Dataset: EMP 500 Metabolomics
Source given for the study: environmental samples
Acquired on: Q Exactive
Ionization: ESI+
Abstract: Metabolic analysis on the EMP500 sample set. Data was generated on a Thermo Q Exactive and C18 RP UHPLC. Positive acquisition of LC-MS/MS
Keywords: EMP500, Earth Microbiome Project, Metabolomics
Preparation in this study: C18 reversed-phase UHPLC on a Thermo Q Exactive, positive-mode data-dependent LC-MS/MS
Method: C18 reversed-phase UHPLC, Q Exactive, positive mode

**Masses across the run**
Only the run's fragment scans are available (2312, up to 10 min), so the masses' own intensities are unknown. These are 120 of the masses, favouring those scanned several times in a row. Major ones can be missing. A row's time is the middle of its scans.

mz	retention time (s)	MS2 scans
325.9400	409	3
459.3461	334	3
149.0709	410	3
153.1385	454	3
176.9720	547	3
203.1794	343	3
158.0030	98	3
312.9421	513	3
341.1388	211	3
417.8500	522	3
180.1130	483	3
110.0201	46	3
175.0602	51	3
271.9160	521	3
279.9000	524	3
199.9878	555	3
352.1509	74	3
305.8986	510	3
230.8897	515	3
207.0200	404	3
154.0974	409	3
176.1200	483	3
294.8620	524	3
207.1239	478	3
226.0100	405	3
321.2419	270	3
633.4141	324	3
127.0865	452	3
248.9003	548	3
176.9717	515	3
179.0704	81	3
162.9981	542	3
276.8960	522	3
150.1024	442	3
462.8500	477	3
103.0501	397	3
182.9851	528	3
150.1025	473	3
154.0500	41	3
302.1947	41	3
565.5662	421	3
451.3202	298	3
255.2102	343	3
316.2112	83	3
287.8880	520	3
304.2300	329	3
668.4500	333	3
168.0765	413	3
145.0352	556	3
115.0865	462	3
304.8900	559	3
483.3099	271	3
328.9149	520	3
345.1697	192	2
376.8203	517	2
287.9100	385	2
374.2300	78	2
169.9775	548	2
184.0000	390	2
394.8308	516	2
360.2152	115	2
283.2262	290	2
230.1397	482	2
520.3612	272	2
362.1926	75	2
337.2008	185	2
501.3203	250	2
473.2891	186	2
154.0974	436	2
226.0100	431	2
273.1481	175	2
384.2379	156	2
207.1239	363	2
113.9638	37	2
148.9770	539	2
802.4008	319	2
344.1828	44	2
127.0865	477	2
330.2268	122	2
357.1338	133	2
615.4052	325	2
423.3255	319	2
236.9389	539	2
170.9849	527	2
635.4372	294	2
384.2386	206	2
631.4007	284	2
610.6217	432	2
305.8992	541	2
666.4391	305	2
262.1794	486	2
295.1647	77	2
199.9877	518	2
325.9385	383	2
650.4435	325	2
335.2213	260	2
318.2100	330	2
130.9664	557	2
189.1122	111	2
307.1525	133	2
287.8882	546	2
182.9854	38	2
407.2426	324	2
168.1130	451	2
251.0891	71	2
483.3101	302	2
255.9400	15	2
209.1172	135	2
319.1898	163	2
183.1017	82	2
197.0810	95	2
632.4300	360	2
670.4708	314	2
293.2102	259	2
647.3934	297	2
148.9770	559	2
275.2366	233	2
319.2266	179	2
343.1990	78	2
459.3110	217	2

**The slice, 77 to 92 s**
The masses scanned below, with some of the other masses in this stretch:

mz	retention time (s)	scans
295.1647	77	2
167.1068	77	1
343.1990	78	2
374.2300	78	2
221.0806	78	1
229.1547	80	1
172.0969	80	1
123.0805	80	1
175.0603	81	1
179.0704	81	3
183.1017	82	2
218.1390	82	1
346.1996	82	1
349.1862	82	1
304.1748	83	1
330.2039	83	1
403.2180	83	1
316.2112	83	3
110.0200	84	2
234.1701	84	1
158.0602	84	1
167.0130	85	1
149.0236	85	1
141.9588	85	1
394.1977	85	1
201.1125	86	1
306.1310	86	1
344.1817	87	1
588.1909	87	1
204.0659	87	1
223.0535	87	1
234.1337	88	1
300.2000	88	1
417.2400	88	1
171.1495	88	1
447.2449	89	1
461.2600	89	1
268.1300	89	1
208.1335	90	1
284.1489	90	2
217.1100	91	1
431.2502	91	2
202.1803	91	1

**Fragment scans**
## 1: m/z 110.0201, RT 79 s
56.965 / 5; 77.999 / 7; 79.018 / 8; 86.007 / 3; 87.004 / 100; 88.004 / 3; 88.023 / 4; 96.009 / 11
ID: Likely inorganic or metal-containing ion. A better scan would help confirm this.

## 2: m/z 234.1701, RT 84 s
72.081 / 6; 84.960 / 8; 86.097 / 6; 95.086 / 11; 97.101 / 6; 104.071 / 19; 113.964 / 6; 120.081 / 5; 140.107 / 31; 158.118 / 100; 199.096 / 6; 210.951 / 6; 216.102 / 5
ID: Likely formula C11H23NO4 ([M+H]+, ion C11H24NO4+).
Fragment ions:
72.081: C4H10N+
86.097: C5H12N+
95.086: C7H11+
97.101: C7H13+
104.071: C4H10NO2+
120.081: C8H10N+
140.107: C8H14NO+
158.118: C8H16NO2+ loss of C3H8O2

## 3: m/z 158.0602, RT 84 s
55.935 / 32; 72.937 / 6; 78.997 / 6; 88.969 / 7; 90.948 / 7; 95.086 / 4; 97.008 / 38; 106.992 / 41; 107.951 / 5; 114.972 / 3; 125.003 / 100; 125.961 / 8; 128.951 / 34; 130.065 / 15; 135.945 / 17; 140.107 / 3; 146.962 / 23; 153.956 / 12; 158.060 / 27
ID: Best ion formula, uncertain: C10H8NO+. Another ion of the same compound would help confirm this. Some main peaks are unassigned, so the spectrum may be mixed.

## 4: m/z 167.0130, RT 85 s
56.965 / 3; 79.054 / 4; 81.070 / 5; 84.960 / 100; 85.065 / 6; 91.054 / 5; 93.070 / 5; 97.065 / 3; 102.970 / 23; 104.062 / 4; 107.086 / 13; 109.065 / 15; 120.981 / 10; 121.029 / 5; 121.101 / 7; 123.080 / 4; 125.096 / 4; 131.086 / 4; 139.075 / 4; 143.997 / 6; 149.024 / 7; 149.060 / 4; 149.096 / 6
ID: Probably not a sample metabolite as such: calcium adduct ion, CaC5H7N2O2+.

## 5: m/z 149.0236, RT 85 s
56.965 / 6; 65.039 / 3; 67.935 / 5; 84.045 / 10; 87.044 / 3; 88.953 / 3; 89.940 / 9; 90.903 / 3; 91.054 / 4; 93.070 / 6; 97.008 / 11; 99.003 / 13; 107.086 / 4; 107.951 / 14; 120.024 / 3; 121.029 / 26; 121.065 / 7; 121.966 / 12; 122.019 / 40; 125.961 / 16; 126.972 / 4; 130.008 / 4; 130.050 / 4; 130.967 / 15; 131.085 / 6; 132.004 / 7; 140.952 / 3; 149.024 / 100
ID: Best ion formula, uncertain: C8H5O3+. A better scan would help confirm this.

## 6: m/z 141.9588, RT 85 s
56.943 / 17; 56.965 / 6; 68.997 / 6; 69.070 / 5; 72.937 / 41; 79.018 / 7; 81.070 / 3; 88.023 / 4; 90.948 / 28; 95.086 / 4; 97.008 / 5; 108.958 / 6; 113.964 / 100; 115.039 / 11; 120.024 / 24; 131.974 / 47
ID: Likely inorganic or metal-containing ion.

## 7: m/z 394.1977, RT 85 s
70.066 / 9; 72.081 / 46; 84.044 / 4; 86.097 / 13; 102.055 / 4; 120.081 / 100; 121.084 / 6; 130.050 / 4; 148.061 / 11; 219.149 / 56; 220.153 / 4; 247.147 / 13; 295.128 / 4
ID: Likely formula C19H27N3O6 ([M+H]+, ion C19H28N3O6+). A better scan would help confirm this.
Ranked candidates for C19H27N3O6 [M+H]+:
Phe-Val-Glu, CC(C)C(NC(=O)C(N)Cc1ccccc1)C(=O)NC(CCC(=O)O)C(=O)O: 19%
Val-Phe-Glu, CC(C)C(N)C(=O)NC(Cc1ccccc1)C(=O)NC(CCC(=O)O)C(=O)O: 4%
other: 77%
Fragment ions:
70.066: C4H8N+
72.081: C4H10N+
86.097: C5H12N+
102.055: C4H8NO2+
120.081: C8H10N+
130.050: C5H8NO3+
148.061: C5H10NO4+
219.149: C13H19N2O+
295.128: C14H19N2O5+ loss of C5H9NO

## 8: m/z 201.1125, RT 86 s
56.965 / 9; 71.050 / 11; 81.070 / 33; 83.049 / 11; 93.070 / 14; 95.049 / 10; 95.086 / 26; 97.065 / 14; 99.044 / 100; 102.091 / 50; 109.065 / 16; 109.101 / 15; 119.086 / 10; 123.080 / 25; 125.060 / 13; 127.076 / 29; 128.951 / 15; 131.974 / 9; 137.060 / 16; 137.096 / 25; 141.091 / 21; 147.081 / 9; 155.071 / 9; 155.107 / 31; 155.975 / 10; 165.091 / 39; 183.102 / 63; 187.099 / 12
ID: Likely formula C10H16O4 ([M+H]+, ion C10H17O4+).
Ranked candidates for C10H16O4 [M+H]+:
6,9-dioxo-decanoic acid, CC(=O)CCC(=O)CCCCC(=O)O: 31%
other: 69%
Fragment ions:
71.050: C4H7O+
81.070: C6H9+
83.049: C5H7O+
93.070: C7H9+
95.049: C6H7O+
95.086: C7H11+
97.065: C6H9O+
99.044: C5H7O2+
109.065: C7H9O+ loss of C3H8O3
109.101: C8H13+ loss of C2H4O4
119.086: C9H11+
123.080: C8H11O+ loss of C2H6O3
125.060: C7H9O2+ loss of C3H8O2
127.076: C7H11O2+ loss of C3H6O2
137.060: C8H9O2+
137.096: C9H13O+ loss of CH2O2 + H2O
141.091: C8H13O2+ loss of C2H4O2
147.081: C10H11O+ loss of 3 H2O
155.071: C8H11O3+ loss of C2H6O
155.107: C9H15O2+ loss of CH2O2
165.091: C10H13O2+ loss of 2 H2O
183.102: C10H15O3+ loss of H2O

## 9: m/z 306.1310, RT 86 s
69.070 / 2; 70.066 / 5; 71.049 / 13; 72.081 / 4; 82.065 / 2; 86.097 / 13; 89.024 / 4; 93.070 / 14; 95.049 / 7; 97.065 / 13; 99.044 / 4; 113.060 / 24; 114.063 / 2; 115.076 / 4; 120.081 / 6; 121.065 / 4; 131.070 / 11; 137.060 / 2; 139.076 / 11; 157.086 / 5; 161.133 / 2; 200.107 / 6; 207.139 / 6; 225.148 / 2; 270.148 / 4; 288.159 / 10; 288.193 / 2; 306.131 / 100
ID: Best ion formula, uncertain: C14H21NNaO5+. Another ion of the same compound would help confirm this.
Fragment ions:
69.070: C5H9+
70.066: C4H8N+
71.049: C4H7O+
72.081: C4H10N+
82.065: C5H8N+
86.097: C5H12N+
89.024: C3H5O3+
93.070: C7H9+
95.049: C6H7O+
97.065: C6H9O+
99.044: C5H7O2+
113.060: C6H9O2+
115.076: C6H11O2+
120.081: C8H10N+
121.065: C8H9O+
131.070: C6H11O3+
137.060: C8H9O2+
139.076: C8H11O2+
157.086: C8H13O3+
161.133: C12H17+
200.107: C13H14NO+
207.139: C13H19O2+ loss of CH2NNaO3
225.148: C13H21O3+ loss of CNNaO2
306.131: C14H21NNaO5+ precursor

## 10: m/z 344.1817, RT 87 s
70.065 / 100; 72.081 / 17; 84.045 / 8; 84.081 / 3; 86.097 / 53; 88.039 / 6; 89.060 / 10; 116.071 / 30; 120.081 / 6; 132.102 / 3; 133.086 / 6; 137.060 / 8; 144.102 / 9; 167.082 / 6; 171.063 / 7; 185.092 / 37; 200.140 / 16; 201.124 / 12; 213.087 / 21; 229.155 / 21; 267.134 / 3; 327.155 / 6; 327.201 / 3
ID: Likely formula C15H25N3O6 ([M+H]+, ion C15H26N3O6+).
Fragment ions:
70.065: C4H8N+
72.081: C4H10N+
84.045: C4H6NO+
86.097: C5H12N+
88.039: C3H6NO2+
89.060: C4H9O2+
116.071: C5H10NO2+
120.081: C8H10N+
137.060: C8H9O2+
144.102: C7H14NO2+
167.082: C8H11N2O2+
185.092: C8H13N2O3+
200.140: C9H18N3O2+
201.124: C9H17N2O3+
213.087: C9H13N2O4+
229.155: C11H21N2O3+
327.155: C15H23N2O6+ loss of NH3

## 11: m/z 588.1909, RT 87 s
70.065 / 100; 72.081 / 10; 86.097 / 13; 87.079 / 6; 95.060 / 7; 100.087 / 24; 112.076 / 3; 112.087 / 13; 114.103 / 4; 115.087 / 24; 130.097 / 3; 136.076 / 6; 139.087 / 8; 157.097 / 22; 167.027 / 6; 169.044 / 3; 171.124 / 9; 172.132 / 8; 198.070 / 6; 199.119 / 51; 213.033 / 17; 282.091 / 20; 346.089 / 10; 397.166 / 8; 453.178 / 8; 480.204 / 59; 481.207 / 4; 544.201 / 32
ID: Losses from the precursor: CO2 to 544.201. By mass alone: 139.087 C7H11N2O+, 136.076 C8H10NO+, 115.087 C5H11N2O+, 112.087 C5H10N3+, 100.087 C4H10N3+, 95.060 C5H7N2+, 86.097 C5H12N+, 72.081 C4H10N+, 70.065 C4H8N+. Often a marker: 70.065 (proline immonium); isomers are possible.

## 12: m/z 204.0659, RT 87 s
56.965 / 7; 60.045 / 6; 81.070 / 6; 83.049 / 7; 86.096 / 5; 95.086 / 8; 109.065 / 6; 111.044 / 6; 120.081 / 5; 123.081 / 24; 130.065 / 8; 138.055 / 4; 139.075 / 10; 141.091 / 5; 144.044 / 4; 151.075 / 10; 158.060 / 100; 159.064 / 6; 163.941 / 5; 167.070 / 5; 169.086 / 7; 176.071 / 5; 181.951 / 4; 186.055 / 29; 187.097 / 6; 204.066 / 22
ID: Composition C11H10NO3+; not identified further.
Fragment ions:
83.049: C5H7O+
111.044: C6H7O2+ loss of C5H3NO
120.081: C8H10N+ loss of C3O3
130.065: C9H8N+ loss of C2H2O3
138.055: C7H8NO2+ loss of C4H2O
144.044: C9H6NO+ loss of C2H4O2
158.060: C10H8NO+ loss of CH2O2
176.071: C10H10NO2+ loss of CO
186.055: C11H8NO2+ loss of H2O
204.066: C11H10NO3+ precursor

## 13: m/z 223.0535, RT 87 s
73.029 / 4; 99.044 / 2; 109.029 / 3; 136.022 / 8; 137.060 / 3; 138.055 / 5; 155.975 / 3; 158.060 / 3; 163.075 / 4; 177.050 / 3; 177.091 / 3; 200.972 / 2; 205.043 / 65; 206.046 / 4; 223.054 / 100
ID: Composition C10H11N2O2S+; not identified further.
Fragment ions:
73.029: C3H5O2+
109.029: C6H5O2+
136.022: C7H6NS+ loss of C3H5NO2
137.060: C8H9O2+ loss of C2H2N2S
138.055: C7H8NO2+ loss of C3H3NS
158.060: C10H8NO+ loss of H3NOS
163.075: C10H11O2+ loss of N2S
205.043: C10H9N2OS+ loss of H2O
223.054: C10H11N2O2S+ precursor

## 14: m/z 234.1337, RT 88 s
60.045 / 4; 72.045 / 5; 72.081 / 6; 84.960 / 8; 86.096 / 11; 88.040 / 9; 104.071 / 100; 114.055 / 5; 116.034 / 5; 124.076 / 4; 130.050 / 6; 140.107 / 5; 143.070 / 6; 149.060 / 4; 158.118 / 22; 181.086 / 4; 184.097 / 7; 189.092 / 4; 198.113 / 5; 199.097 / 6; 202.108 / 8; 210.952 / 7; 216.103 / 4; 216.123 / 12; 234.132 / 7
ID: Tentatively Methyl pantothenate, COC(=O)CCNC(=O)C(O)C(C)(C)CO (C10H19NO5, [M+H]+).
Ranked candidates for C10H19NO5 [M+H]+:
Methyl pantothenate, COC(=O)CCNC(=O)C(O)C(C)(C)CO: 60%
other: 40%
Fragment ions:
72.045: C3H6NO+
72.081: C4H10N+
86.096: C5H12N+
88.040: C3H6NO2+
104.071: C4H10NO2+
114.055: C5H8NO2+
116.034: C4H6NO3+
124.076: C7H10NO+
130.050: C5H8NO3+
140.107: C8H14NO+ loss of C2H6O4
143.070: C7H11O3+ loss of C3H9NO2
149.060: C9H9O2+
158.118: C8H16NO2+ loss of C2H4O3
181.086: C10H13O3+ loss of 2 H2O + NH3
184.097: C9H14NO3+
198.113: C10H16NO3+ loss of 2 H2O
199.097: C10H15O4+ loss of H2O + NH3
202.108: C9H16NO4+ loss of CH4O
216.123: C10H18NO4+ loss of H2O
234.132: C10H20NO5+ precursor

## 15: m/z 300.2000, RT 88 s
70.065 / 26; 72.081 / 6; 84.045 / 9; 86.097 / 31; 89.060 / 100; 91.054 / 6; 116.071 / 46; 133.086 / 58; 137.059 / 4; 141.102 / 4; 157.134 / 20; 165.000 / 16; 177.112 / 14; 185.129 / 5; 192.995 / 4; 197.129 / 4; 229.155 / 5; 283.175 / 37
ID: Composition C12H30NO7+; not identified further.
Fragment ions:
89.060: C4H9O2+
91.054: C7H7+
283.175: C12H27O7+ loss of NH3

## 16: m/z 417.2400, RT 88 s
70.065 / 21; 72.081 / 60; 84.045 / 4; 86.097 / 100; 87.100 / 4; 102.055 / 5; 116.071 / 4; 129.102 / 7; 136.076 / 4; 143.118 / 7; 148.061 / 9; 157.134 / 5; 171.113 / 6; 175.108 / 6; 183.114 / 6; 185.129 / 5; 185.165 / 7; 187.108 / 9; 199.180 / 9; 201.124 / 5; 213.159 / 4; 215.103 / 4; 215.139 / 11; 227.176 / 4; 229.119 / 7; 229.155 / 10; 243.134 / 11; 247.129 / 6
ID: By mass alone: 143.118 C7H15N2O+, 86.097 C5H12N+, 72.081 C4H10N+, 70.065 C4H8N+. Often a marker: 86.097 (leucine or isoleucine immonium), 70.065 (proline immonium); isomers are possible.

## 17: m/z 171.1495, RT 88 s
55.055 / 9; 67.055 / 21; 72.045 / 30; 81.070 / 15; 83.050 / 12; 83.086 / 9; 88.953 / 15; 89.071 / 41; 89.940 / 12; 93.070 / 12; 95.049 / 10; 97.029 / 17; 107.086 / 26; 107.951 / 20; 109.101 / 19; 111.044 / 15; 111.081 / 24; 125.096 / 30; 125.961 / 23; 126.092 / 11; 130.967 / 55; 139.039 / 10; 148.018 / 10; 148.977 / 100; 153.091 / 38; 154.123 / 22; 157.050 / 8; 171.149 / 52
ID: Best ion formula, uncertain: C9H19N2O+. A better scan would help confirm this.

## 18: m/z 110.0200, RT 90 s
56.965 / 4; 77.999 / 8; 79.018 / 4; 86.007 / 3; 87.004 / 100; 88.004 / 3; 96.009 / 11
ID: Likely inorganic or metal-containing ion. A better scan would help confirm this.

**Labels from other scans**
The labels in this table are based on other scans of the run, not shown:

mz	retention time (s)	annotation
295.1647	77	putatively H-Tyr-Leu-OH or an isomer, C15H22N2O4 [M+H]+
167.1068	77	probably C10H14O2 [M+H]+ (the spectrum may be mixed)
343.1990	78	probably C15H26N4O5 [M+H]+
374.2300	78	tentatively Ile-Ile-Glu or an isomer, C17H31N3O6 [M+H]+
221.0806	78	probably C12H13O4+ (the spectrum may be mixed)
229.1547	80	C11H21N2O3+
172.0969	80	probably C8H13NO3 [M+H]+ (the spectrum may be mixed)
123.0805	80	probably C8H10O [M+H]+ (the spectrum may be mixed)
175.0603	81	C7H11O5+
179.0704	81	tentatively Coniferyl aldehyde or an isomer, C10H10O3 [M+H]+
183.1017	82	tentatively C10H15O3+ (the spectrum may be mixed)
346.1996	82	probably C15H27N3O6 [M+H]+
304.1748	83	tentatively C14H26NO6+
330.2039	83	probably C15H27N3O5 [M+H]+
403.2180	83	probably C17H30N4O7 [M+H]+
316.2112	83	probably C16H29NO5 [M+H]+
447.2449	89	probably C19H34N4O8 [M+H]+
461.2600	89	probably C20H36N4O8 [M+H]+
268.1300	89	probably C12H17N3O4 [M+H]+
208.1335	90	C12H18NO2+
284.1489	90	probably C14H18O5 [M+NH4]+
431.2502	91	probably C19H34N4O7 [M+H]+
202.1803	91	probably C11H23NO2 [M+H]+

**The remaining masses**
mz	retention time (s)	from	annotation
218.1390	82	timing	probably [M+NH4]+ of the molecule that gives 201.1125 (C10H16O4)
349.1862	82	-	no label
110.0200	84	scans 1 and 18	probably an inorganic or metal-containing ion
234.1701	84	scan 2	probably C11H23NO4 [M+H]+
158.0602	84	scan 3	tentatively C10H8NO+ (the spectrum may be mixed)
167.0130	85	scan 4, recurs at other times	probably a calcium adduct ion (perhaps background, or a peak's tail)
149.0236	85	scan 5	tentatively C8H5O3+
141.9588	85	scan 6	probably an inorganic or metal-containing ion
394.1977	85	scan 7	probably C19H27N3O6 [M+H]+
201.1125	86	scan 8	probably C10H16O4 [M+H]+
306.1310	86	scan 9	tentatively C14H21NNaO5+
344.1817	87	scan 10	probably C15H25N3O6 [M+H]+
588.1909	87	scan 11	no label
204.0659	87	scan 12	C11H10NO3+
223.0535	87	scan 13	C10H11N2O2S+
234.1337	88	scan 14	tentatively Methyl pantothenate, C10H19NO5 [M+H]+
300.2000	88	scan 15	C12H30NO7+
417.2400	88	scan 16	no label
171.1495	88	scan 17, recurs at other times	tentatively C9H19N2O+ (perhaps background, or a peak's tail)
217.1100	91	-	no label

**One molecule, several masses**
- At 86 s, 2 masses probably come from one molecule, C10H16O4: 201.1125 [M+H]+ and 218.1390 [M+NH4]+.